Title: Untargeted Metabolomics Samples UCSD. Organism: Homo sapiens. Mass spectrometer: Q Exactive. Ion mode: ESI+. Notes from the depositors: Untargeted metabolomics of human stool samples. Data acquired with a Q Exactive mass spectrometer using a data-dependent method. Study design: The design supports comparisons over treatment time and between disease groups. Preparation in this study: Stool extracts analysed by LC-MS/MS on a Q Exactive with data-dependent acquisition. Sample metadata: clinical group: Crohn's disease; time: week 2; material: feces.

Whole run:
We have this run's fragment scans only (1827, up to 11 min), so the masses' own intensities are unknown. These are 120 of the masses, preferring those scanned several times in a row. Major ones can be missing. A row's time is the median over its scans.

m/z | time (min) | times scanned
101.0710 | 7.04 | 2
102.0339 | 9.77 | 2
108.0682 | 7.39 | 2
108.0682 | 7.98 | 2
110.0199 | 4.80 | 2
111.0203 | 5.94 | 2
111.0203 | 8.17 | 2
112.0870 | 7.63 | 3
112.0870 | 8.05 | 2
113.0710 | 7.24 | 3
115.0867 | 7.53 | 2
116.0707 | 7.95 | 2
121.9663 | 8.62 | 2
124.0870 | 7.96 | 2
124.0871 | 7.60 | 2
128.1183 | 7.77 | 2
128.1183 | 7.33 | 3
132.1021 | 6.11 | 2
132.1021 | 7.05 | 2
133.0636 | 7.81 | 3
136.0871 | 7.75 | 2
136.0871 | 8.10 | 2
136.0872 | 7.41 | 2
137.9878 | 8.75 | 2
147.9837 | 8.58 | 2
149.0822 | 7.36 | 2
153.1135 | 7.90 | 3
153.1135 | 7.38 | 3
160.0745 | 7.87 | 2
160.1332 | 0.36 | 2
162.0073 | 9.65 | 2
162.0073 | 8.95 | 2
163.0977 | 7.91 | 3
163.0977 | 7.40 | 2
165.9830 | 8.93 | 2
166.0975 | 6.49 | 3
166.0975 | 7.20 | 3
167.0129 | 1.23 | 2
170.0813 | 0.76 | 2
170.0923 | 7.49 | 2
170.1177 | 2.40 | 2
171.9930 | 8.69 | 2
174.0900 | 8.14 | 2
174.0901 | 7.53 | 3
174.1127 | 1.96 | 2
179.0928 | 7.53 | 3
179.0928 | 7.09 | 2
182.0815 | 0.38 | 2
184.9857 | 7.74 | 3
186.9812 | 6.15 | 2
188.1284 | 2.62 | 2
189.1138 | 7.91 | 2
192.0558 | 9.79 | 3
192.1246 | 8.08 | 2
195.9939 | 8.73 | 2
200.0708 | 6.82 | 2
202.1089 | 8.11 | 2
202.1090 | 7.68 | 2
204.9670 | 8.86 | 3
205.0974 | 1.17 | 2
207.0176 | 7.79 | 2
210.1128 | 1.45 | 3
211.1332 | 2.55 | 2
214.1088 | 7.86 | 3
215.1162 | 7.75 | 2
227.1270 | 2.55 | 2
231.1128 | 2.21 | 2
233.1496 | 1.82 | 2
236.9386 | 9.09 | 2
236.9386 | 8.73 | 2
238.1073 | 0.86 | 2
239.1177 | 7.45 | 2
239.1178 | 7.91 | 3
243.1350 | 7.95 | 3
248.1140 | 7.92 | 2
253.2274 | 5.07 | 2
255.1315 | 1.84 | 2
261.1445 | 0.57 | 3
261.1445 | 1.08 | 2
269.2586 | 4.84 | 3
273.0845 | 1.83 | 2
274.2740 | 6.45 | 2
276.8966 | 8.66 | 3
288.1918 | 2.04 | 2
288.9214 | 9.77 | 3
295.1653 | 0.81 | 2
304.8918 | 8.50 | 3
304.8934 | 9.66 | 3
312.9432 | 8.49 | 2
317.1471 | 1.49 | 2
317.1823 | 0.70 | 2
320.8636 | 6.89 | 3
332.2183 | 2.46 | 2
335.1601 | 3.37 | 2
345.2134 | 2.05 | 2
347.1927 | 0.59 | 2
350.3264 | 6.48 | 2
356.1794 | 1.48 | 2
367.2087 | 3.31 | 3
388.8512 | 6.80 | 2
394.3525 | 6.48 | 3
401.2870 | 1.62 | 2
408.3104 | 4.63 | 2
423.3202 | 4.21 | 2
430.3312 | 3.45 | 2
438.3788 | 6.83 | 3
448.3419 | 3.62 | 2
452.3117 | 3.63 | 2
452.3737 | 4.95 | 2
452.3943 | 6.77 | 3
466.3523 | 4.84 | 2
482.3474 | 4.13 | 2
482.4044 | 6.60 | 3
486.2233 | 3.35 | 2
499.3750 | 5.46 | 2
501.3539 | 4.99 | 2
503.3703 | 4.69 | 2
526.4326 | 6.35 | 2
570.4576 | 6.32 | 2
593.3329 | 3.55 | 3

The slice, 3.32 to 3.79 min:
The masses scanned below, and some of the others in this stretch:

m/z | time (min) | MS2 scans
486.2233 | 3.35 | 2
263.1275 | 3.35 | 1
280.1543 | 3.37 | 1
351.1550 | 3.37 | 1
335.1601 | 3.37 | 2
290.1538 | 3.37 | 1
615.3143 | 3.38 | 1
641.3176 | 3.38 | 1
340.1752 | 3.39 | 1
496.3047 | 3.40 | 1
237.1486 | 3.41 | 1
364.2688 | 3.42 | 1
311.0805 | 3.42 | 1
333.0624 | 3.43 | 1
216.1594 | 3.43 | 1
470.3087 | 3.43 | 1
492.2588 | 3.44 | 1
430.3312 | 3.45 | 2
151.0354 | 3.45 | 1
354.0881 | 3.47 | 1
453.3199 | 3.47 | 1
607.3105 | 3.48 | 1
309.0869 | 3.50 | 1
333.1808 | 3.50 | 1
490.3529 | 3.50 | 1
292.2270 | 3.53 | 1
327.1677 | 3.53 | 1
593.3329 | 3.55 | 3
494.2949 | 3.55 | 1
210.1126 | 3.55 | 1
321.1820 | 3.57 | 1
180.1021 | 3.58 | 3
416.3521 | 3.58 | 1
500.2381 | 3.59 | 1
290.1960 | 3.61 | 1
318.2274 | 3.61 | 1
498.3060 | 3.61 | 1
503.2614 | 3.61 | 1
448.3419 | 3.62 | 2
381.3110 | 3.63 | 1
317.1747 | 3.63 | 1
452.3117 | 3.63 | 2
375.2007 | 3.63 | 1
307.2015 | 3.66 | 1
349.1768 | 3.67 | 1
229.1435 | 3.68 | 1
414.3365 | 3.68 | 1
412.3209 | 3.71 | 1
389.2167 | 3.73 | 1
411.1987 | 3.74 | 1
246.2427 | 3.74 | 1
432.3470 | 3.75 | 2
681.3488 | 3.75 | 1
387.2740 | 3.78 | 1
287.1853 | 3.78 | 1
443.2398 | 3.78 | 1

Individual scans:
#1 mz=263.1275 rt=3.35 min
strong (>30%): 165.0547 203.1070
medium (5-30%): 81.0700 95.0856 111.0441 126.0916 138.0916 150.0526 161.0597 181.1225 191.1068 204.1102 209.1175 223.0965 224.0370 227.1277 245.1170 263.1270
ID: Ion C15H19O4+, likely [M+H]+ of C15H18O4; structure open.
Peak assignments:
  81.0700 C6H9+
  95.0856 C7H11+
  111.0441 C6H7O2+
  161.0597 C10H9O2+
  165.0547 C9H9O3+ (loss of C6H10O)
  181.1225 C11H17O2+ (loss of C4H2O2)
  191.1068 C12H15O2+ (loss of C3H4O2)
  203.1070 C13H15O2+ (loss of C2H4O2)
  209.1175 C12H17O3+ (loss of C3H2O)
  223.0965 C12H15O4+ (loss of C3H4)
  245.1170 C15H17O3+ (loss of H2O)
  263.1270 C15H19O4+ precursor

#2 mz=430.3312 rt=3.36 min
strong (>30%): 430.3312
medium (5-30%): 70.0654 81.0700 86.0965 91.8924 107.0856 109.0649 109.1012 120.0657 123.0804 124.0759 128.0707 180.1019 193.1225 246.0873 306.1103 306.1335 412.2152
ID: Best ion formula, uncertain: C27H44NO3+.
Peak assignments:
  70.0654 C4H8N+
  81.0700 C6H9+
  86.0965 C5H12N+
  107.0856 C8H11+
  109.0649 C7H9O+
  109.1012 C8H13+
  120.0657 C4H10NO3+
  123.0804 C8H11O+
  124.0759 C7H10NO+
  128.0707 C6H10NO2+
  180.1019 C10H14NO2+
  193.1225 C12H17O2+
  430.3312 C27H44NO3+ precursor

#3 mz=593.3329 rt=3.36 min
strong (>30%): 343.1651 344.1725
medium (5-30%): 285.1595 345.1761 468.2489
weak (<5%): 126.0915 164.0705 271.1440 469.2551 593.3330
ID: Ion C33H45N4O6+, likely [M+H]+ of C33H44N4O6; structure open. Class: Tetrapyrroles and derivatives.
Peak assignments:
  285.1595 C17H21N2O2+
  343.1651 C19H23N2O4+
  344.1725 C19H24N2O4+•
  468.2489 C26H34N3O5+
  593.3330 C33H45N4O6+ precursor
Ranked candidates for C33H44N4O6 [M+H]+:
  16% CCC1=C(C)C(Cc2[nH]c(C=C3N=C(CC4NC(=O)C(C)C4CC)C(C)=C3CCC(=O)O)c(CCC(=O)O)c2C)NC1=O (in silico)
  84% something else

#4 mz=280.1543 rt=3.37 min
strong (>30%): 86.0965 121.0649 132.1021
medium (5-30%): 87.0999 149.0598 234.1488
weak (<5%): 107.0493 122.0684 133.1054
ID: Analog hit: FA 9:4 amide of leucine | [M+H]+ | delta +15.9949 | +O. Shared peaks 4, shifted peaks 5. Formula C15H21NO4, [M+H]+. Reads as an extra oxygen (hydroxylated or oxidized form).
Peak assignments:
  86.0965 C5H12N+
  107.0493 C7H7O+
  121.0649 C8H9O+
  132.1021 C6H14NO2+
  149.0598 C9H9O2+
  234.1488 C14H20NO2+ (loss of CH2O2)

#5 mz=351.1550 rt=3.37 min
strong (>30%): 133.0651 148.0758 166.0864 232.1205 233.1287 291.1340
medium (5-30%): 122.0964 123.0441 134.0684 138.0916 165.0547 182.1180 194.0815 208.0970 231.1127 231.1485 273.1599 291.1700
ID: Best ion formula, uncertain: C17H23N2O6+. Another ion of the same compound would help confirm this.
Peak assignments:
  122.0964 C8H12N+
  123.0441 C7H7O2+
  133.0651 C9H9O+
  138.0916 C8H12NO+
  148.0758 C9H10NO+
  165.0547 C9H9O3+
  166.0864 C9H12NO2+
  182.1180 C10H16NO2+
  194.0815 C10H12NO3+
  208.0970 C11H14NO3+
  231.1127 C13H15N2O2+
  231.1485 C14H19N2O+
  232.1205 C13H16N2O2+•
  233.1287 C13H17N2O2+
  273.1599 C16H21N2O2+ (loss of CH2O4)
  291.1340 C15H19N2O4+ (loss of C2H4O2)

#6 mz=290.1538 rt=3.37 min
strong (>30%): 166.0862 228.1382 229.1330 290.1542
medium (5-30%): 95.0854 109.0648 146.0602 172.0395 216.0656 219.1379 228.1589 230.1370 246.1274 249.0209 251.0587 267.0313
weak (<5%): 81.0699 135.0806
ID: Low-mass fragments fit 109.0648 C7H9O+, 95.0854 C7H11+, 81.0699 C6H9+.

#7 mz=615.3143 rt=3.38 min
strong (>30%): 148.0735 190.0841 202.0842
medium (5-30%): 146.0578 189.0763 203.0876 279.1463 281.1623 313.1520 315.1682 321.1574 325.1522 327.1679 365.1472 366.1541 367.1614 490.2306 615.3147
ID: [M+Na]+ of C33H44N4O6; best candidate, uncertain: Urobilinogen, CCC1=C(C)C(Cc2[nH]c(Cc3[nH]c(CC4NC(=O)C(C)=C4CC)c(C)c3CCC(=O)O)c(CCC(=O)O)c2C)NC1=O.
Peak assignments:
  146.0578 C7H9NNaO+
  148.0735 C7H11NNaO+
  190.0841 C9H13NNaO2+
  202.0842 C10H13NNaO2+
  281.1623 C16H22N2NaO+
  315.1682 C16H24N2NaO3+
  321.1574 C18H22N2NaO2+
  325.1522 C17H22N2NaO3+
  327.1679 C17H24N2NaO3+
  365.1472 C19H22N2NaO4+
  367.1614 C16H23N4O6+
  490.2306 C26H33N3NaO5+
  615.3147 C33H44N4NaO6+ precursor
Ranked candidates for C33H44N4O6 [M+Na]+:
  64% Urobilinogen, CCC1=C(C)C(Cc2[nH]c(Cc3[nH]c(CC4NC(=O)C(C)=C4CC)c(C)c3CCC(=O)O)c(CCC(=O)O)c2C)NC1=O
  4% CCC1=C(C)C(Cc2[nH]c(Cc3[nH]c(CC4NC(=O)C(CC)=C4C)c(C)c3CCC(=O)O)c(CCC(=O)O)c2C)NC1=O
  32% something else

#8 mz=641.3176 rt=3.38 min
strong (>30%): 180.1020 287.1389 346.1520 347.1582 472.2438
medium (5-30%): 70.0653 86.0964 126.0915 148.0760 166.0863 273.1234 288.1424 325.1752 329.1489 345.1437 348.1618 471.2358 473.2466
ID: Best ion formula, uncertain: C33H45N4O9+. Another ion of the same compound would help confirm this.
Peak assignments:
  70.0653 C4H8N+
  86.0964 C5H12N+
  126.0915 C7H12NO+
  148.0760 C9H10NO+
  166.0863 C9H12NO2+
  180.1020 C10H14NO2+
  273.1234 C15H17N2O3+
  287.1389 C16H19N2O3+
  325.1752 C16H25N2O5+
  329.1489 C18H21N2O4+
  345.1437 C18H21N2O5+
  346.1520 C18H22N2O5+•
  347.1582 C15H25NO8+•
  471.2358 C22H35N2O9+
  472.2438 C25H34N3O6+

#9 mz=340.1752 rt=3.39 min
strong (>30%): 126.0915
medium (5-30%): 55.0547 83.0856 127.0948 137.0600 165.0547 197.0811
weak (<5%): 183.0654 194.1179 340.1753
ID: Best ion formula, uncertain: C17H26NO6+.
Peak assignments:
  55.0547 C4H7+
  83.0856 C6H11+
  126.0915 C7H12NO+
  137.0600 C8H9O2+
  165.0547 C9H9O3+
  197.0811 C10H13O4+
  340.1753 C17H26NO6+ precursor

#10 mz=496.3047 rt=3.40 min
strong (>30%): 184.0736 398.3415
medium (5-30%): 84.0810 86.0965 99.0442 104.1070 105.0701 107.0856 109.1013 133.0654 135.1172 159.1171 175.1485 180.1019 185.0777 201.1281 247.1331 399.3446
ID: Probably PC 15:0, C23H46NO8P, as [M+H]+. This scan alone may not settle the call.
Peak assignments:
  84.0810 C5H10N+
  86.0965 C5H12N+
  99.0442 C5H7O2+
  104.1070 C5H14NO+
  105.0701 C8H9+
  107.0856 C8H11+
  109.1013 C8H13+
  133.0654 C9H9O+
  135.1172 C10H15+
  159.1171 C12H15+
  175.1485 C13H19+
  180.1019 C10H14NO2+
  184.0736 C5H15NO4P+
  201.1281 C14H17O+
  247.1331 C15H19O3+

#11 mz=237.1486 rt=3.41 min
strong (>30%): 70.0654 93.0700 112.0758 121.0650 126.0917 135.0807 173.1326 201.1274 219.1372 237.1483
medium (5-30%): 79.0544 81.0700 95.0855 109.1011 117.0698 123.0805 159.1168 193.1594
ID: Losses from the precursor: H2O to 219.1372, 2 H2O to 201.1274, CO2 to 193.1594, CH2O2 + H2O to 173.1326. Low-mass fragments fit 173.1326 C13H17+, 159.1168 C12H15+, 135.0807 C9H11O+, 123.0805 C8H11O+, 121.0650 C8H9O+, 117.0698 C9H9+, 109.1011 C8H13+, 95.0855 C7H11+, 93.0700 C7H9+, 81.0700 C6H9+, 79.0544 C6H7+, 70.0654 C4H8N+.

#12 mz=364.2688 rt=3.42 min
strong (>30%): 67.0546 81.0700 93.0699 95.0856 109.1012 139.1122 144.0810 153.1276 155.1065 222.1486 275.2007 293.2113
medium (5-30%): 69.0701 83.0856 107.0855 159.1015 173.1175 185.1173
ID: Ion formula C18H38NO6+; adduct and structure open.
Peak assignments:
  67.0546 C5H7+
  69.0701 C5H9+
  81.0700 C6H9+
  83.0856 C6H11+
  93.0699 C7H9+
  95.0856 C7H11+
  107.0855 C8H11+
  109.1012 C8H13+
  139.1122 C9H15O+
  153.1276 C10H17O+
  155.1065 C9H15O2+
  159.1015 C8H15O3+
  173.1175 C9H17O3+
  185.1173 C10H17O3+
  275.2007 C18H27O2+
  293.2113 C18H29O3+

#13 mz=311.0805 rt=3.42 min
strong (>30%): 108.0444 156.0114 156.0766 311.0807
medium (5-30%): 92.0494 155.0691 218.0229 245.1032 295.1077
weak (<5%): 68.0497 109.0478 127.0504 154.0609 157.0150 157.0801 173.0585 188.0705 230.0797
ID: [M+H]+ of Sulfadimethoxine (C12H14N4O4S); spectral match. COc1cc(NS(=O)(=O)c2ccc(N)cc2)nc(OC)n1 The spectrum does not separate it from Sulfadoxine (COc1ncnc(NS(=O)(=O)c2ccc(N)cc2)c1OC).
Peak assignments:
  92.0494 C6H6N+
  108.0444 C6H6NO+
  127.0504 C5H7N2O2+
  154.0609 C6H8N3O2+
  156.0114 C6H6NO2S+
  156.0766 C6H10N3O2+
  218.0229 C6H8N3O4S+ (loss of C6H7N)
  245.1032 C12H13N4O2+ (loss of H2O2S)
  311.0807 C12H15N4O4S+ precursor

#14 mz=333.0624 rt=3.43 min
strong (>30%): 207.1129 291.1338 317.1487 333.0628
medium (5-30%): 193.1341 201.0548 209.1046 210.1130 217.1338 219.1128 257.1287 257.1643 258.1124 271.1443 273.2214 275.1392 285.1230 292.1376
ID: Appears at about the same time as scan 13, and together they fit one molecule, C12H14N4O4S, as [M+H]+ there and [M+Na]+ here. So this ion is probably C12H14N4NaO4S+.

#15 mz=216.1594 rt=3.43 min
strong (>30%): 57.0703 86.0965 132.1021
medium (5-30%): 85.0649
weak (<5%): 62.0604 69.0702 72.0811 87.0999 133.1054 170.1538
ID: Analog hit: Leu-C7:0 | CCCCCCC(=O)NC(CC(C)C)C(=O)O | [M+H]+ | delta -28.0313 | -C2H4. 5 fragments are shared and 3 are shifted. Likely C11H21NO3, observed as [M+H]+.
Peak assignments:
  57.0703 C4H9+
  69.0702 C5H9+
  85.0649 C5H9O+
  86.0965 C5H12N+
  132.1021 C6H14NO2+ (loss of C5H8O)
  170.1538 C10H20NO+ (loss of CH2O2)

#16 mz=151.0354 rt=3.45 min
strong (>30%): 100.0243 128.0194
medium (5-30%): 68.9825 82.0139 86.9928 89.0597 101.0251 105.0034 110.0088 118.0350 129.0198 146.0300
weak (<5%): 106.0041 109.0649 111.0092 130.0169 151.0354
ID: Reads as magnesium adduct ion (MgC5H7N2O2+).

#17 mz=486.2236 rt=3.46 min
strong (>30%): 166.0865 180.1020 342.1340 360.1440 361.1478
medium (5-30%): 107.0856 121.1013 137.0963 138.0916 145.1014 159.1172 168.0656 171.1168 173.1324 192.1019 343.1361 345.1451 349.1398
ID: Low-mass fragments fit 173.1324 C13H17+, 171.1168 C13H15+, 168.0656 C8H10NO3+, 166.0865 C9H12NO2+, 159.1172 C12H15+, 145.1014 C11H13+, 138.0916 C8H12NO+, 137.0963 C9H13O+, 121.1013 C9H13+, 107.0856 C8H11+.

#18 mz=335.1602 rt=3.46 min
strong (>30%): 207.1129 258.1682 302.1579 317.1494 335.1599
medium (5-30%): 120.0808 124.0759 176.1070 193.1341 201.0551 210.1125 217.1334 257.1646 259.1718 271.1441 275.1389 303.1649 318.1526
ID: Ion C17H23N2O5+, likely [M+H]+ of C17H22N2O5; structure open. This scan alone may not settle the call.
Peak assignments:
  120.0808 C8H10N+
  124.0759 C7H10NO+
  176.1070 C11H14NO+
  193.1341 C11H17N2O+
  201.0551 C12H9O3+
  207.1129 C11H15N2O2+
  210.1125 C11H16NO3+
  217.1334 C13H17N2O+
  257.1646 C16H21N2O+ (loss of CH2O4)
  271.1441 C16H19N2O2+ (loss of CH2O2 + H2O)
  275.1389 C15H19N2O3+ (loss of C2H4O2)
  317.1494 C17H21N2O4+ (loss of H2O)
  335.1599 C17H23N2O5+ precursor

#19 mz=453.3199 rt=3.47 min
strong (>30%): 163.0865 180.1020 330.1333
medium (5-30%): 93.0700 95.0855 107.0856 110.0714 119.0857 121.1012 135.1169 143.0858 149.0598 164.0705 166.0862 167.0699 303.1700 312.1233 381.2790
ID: Low-mass fragments fit 143.0858 C11H11+, 135.1169 C10H15+, 121.1012 C9H13+, 119.0857 C9H11+, 110.0714 C5H8N3+, 107.0856 C8H11+, 95.0855 C7H11+, 93.0700 C7H9+.

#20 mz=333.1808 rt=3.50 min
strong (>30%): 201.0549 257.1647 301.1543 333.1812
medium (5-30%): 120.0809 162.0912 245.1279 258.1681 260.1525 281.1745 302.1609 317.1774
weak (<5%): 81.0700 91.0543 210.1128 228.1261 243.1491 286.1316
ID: Ion C18H25N2O4+, likely [M+H]+ of C18H24N2O4; structure open.
Peak assignments:
  81.0700 C6H9+
  91.0543 C7H7+
  120.0809 C8H10N+
  162.0912 C10H12NO+
  201.0549 C12H9O3+
  210.1128 C11H16NO3+
  243.1491 C15H19N2O+ (loss of C3H6O3)
  245.1279 C14H17N2O2+ (loss of C4H8O2)
  257.1647 C16H21N2O+ (loss of C2H4O3)
  301.1543 C17H21N2O3+ (loss of CH4O)
  333.1812 C18H25N2O4+ precursor

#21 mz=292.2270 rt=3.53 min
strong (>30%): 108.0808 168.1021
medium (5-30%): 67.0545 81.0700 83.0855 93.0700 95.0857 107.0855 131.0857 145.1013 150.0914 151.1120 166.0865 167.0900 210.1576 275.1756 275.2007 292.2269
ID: Ion formula C18H30NO2+; adduct and structure open.
Peak assignments:
  67.0545 C5H7+
  81.0700 C6H9+
  83.0855 C6H11+
  93.0700 C7H9+
  95.0857 C7H11+
  107.0855 C8H11+
  131.0857 C10H11+
  145.1013 C11H13+
  150.0914 C9H12NO+
  151.1120 C10H15O+
  166.0865 C9H12NO2+
  168.1021 C9H14NO2+
  275.2007 C18H27O2+ (loss of NH3)
  292.2269 C18H30NO2+ precursor

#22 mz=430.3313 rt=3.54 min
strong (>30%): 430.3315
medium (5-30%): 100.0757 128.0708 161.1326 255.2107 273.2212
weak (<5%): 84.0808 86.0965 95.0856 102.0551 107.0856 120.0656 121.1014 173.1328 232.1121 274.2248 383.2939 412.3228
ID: Ion formula C27H44NO3+; adduct and structure open.
Peak assignments:
  84.0808 C5H10N+
  86.0965 C5H12N+
  95.0856 C7H11+
  100.0757 C5H10NO+
  102.0551 C4H8NO2+
  107.0856 C8H11+
  120.0656 C4H10NO3+
  121.1014 C9H13+
  128.0708 C6H10NO2+
  161.1326 C12H17+
  173.1328 C13H17+
  255.2107 C19H27+
  273.2212 C19H29O+
  383.2939 C26H39O2+ (loss of CH5NO)
  412.3228 C27H42NO2+ (loss of H2O)
  430.3315 C27H44NO3+ precursor

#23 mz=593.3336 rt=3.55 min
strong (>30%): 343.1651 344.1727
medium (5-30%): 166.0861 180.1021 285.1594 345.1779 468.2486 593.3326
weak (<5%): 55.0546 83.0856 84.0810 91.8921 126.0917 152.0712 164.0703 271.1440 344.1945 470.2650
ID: Ion C33H45N4O6+, likely [M+H]+ of C33H44N4O6; structure open.
Peak assignments:
  126.0917 C7H12NO+
  166.0861 C9H12NO2+
  180.1021 C10H14NO2+
  285.1594 C17H21N2O2+
  343.1651 C19H23N2O4+
  344.1727 C19H24N2O4+•
  468.2486 C26H34N3O5+
  593.3326 C33H45N4O6+ precursor
Ranked candidates for C33H44N4O6 [M+H]+:
  16% CCC1=C(C)C(Cc2[nH]c(C=C3N=C(CC4NC(=O)C(C)C4CC)C(C)=C3CCC(=O)O)c(CCC(=O)O)c2C)NC1=O (in silico)
  84% something else

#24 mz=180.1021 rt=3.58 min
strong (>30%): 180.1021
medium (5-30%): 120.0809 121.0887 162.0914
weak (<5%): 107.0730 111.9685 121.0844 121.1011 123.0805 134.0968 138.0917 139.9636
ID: Ion formula C10H14NO2+; adduct and structure open.
Peak assignments:
  120.0809 C8H10N+ (loss of C2H4O2)
  121.0887 C8H11N+•
  121.1011 C9H13+ (loss of CHNO2)
  123.0805 C8H11O+ (loss of C2H3NO)
  134.0968 C9H12N+ (loss of CH2O2)
  138.0917 C8H12NO+ (loss of C2H2O)
  162.0914 C10H12NO+ (loss of H2O)
  180.1021 C10H14NO2+ precursor

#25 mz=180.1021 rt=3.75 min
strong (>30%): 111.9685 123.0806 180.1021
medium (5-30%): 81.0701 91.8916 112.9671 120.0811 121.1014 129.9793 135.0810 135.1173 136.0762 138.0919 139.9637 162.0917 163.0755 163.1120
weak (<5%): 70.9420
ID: Ion formula C10H14NO2+; adduct and structure open. Possibly formed in the source.
Peak assignments:
  81.0701 C6H9+ (loss of C4H5NO2)
  120.0811 C8H10N+ (loss of C2H4O2)
  121.1014 C9H13+ (loss of CHNO2)
  123.0806 C8H11O+ (loss of C2H3NO)
  135.0810 C9H11O+ (loss of CH3NO)
  136.0762 C8H10NO+ (loss of C2H4O)
  138.0919 C8H12NO+ (loss of C2H2O)
  162.0917 C10H12NO+ (loss of H2O)
  163.0755 C10H11O2+ (loss of NH3)
  180.1021 C10H14NO2+ precursor

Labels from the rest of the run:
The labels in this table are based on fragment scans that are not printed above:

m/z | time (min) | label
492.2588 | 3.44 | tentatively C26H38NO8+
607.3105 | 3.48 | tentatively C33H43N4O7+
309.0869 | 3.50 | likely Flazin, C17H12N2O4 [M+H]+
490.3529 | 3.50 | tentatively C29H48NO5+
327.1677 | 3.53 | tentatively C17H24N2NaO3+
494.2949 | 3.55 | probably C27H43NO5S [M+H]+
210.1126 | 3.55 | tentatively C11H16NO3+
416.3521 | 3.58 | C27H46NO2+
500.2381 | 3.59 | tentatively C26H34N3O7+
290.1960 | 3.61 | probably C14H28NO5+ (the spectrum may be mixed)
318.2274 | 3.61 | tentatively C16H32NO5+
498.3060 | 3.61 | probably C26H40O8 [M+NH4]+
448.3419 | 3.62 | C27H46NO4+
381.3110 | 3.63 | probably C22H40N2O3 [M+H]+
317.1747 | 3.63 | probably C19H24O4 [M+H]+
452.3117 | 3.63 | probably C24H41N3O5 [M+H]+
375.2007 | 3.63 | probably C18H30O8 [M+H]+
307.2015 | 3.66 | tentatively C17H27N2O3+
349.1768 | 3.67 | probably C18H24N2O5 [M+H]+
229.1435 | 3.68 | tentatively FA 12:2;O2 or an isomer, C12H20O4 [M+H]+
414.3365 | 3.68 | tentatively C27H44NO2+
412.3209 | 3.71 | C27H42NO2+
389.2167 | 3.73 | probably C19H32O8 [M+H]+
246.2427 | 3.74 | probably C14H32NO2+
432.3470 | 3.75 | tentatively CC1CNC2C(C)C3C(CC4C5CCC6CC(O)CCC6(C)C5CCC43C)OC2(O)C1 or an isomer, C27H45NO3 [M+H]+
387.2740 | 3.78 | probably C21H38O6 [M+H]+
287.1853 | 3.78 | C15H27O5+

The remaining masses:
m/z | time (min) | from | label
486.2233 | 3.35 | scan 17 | no label
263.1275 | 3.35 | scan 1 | probably C15H18O4 [M+H]+
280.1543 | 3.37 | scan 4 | probably C15H21NO4 [M+H]+
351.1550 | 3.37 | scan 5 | tentatively C17H23N2O6+
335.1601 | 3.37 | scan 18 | probably C17H22N2O5 [M+H]+
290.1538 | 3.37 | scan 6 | no label
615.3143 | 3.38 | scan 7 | tentatively Urobilinogen, C33H44N4O6 [M+Na]+
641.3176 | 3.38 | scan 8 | tentatively C33H45N4O9+
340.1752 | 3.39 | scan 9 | tentatively C17H26NO6+
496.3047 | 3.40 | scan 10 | likely PC 15:0, C23H46NO8P [M+H]+
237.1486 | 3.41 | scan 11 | no label
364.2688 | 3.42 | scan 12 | C18H38NO6+
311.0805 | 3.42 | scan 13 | putatively Sulfadimethoxine or an isomer, C12H14N4O4S [M+H]+, often an added standard
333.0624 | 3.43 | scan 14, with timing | probably [M+Na]+ of the molecule that gives 311.0805 (putatively Sulfadimethoxine or an isomer), often an added standard
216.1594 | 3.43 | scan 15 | probably C11H21NO3 [M+H]+
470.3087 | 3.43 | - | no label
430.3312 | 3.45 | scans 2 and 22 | tentatively C27H44NO3+
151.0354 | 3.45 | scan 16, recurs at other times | probably a magnesium adduct ion (perhaps background, or a peak's tail)
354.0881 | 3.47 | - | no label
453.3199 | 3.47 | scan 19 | no label
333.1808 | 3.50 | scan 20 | probably C18H24N2O4 [M+H]+
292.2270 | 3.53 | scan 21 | C18H30NO2+
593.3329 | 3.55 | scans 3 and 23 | probably C33H44N4O6 [M+H]+
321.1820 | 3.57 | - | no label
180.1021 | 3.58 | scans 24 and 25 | C10H14NO2+
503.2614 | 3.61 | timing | probably [M+Na]+ of the molecule that gives 498.3060 (C26H40O8)
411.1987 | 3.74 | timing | probably [M+Na]+ of the molecule that gives 389.2167 (C19H32O8)
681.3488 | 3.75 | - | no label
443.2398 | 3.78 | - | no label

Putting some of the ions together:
- At 3.42 min, 2 masses probably come from one molecule, putatively Sulfadimethoxine or an isomer (C12H14N4O4S), often an added standard: 311.0805 [M+H]+ and 333.0624 [M+Na]+.
- At 3.61 min, 2 masses probably come from one molecule, C26H40O8: 498.3060 [M+NH4]+ and 503.2614 [M+Na]+.
- At 3.73 min, 2 masses probably come from one molecule, C19H32O8: 389.2167 [M+H]+ and 411.1987 [M+Na]+.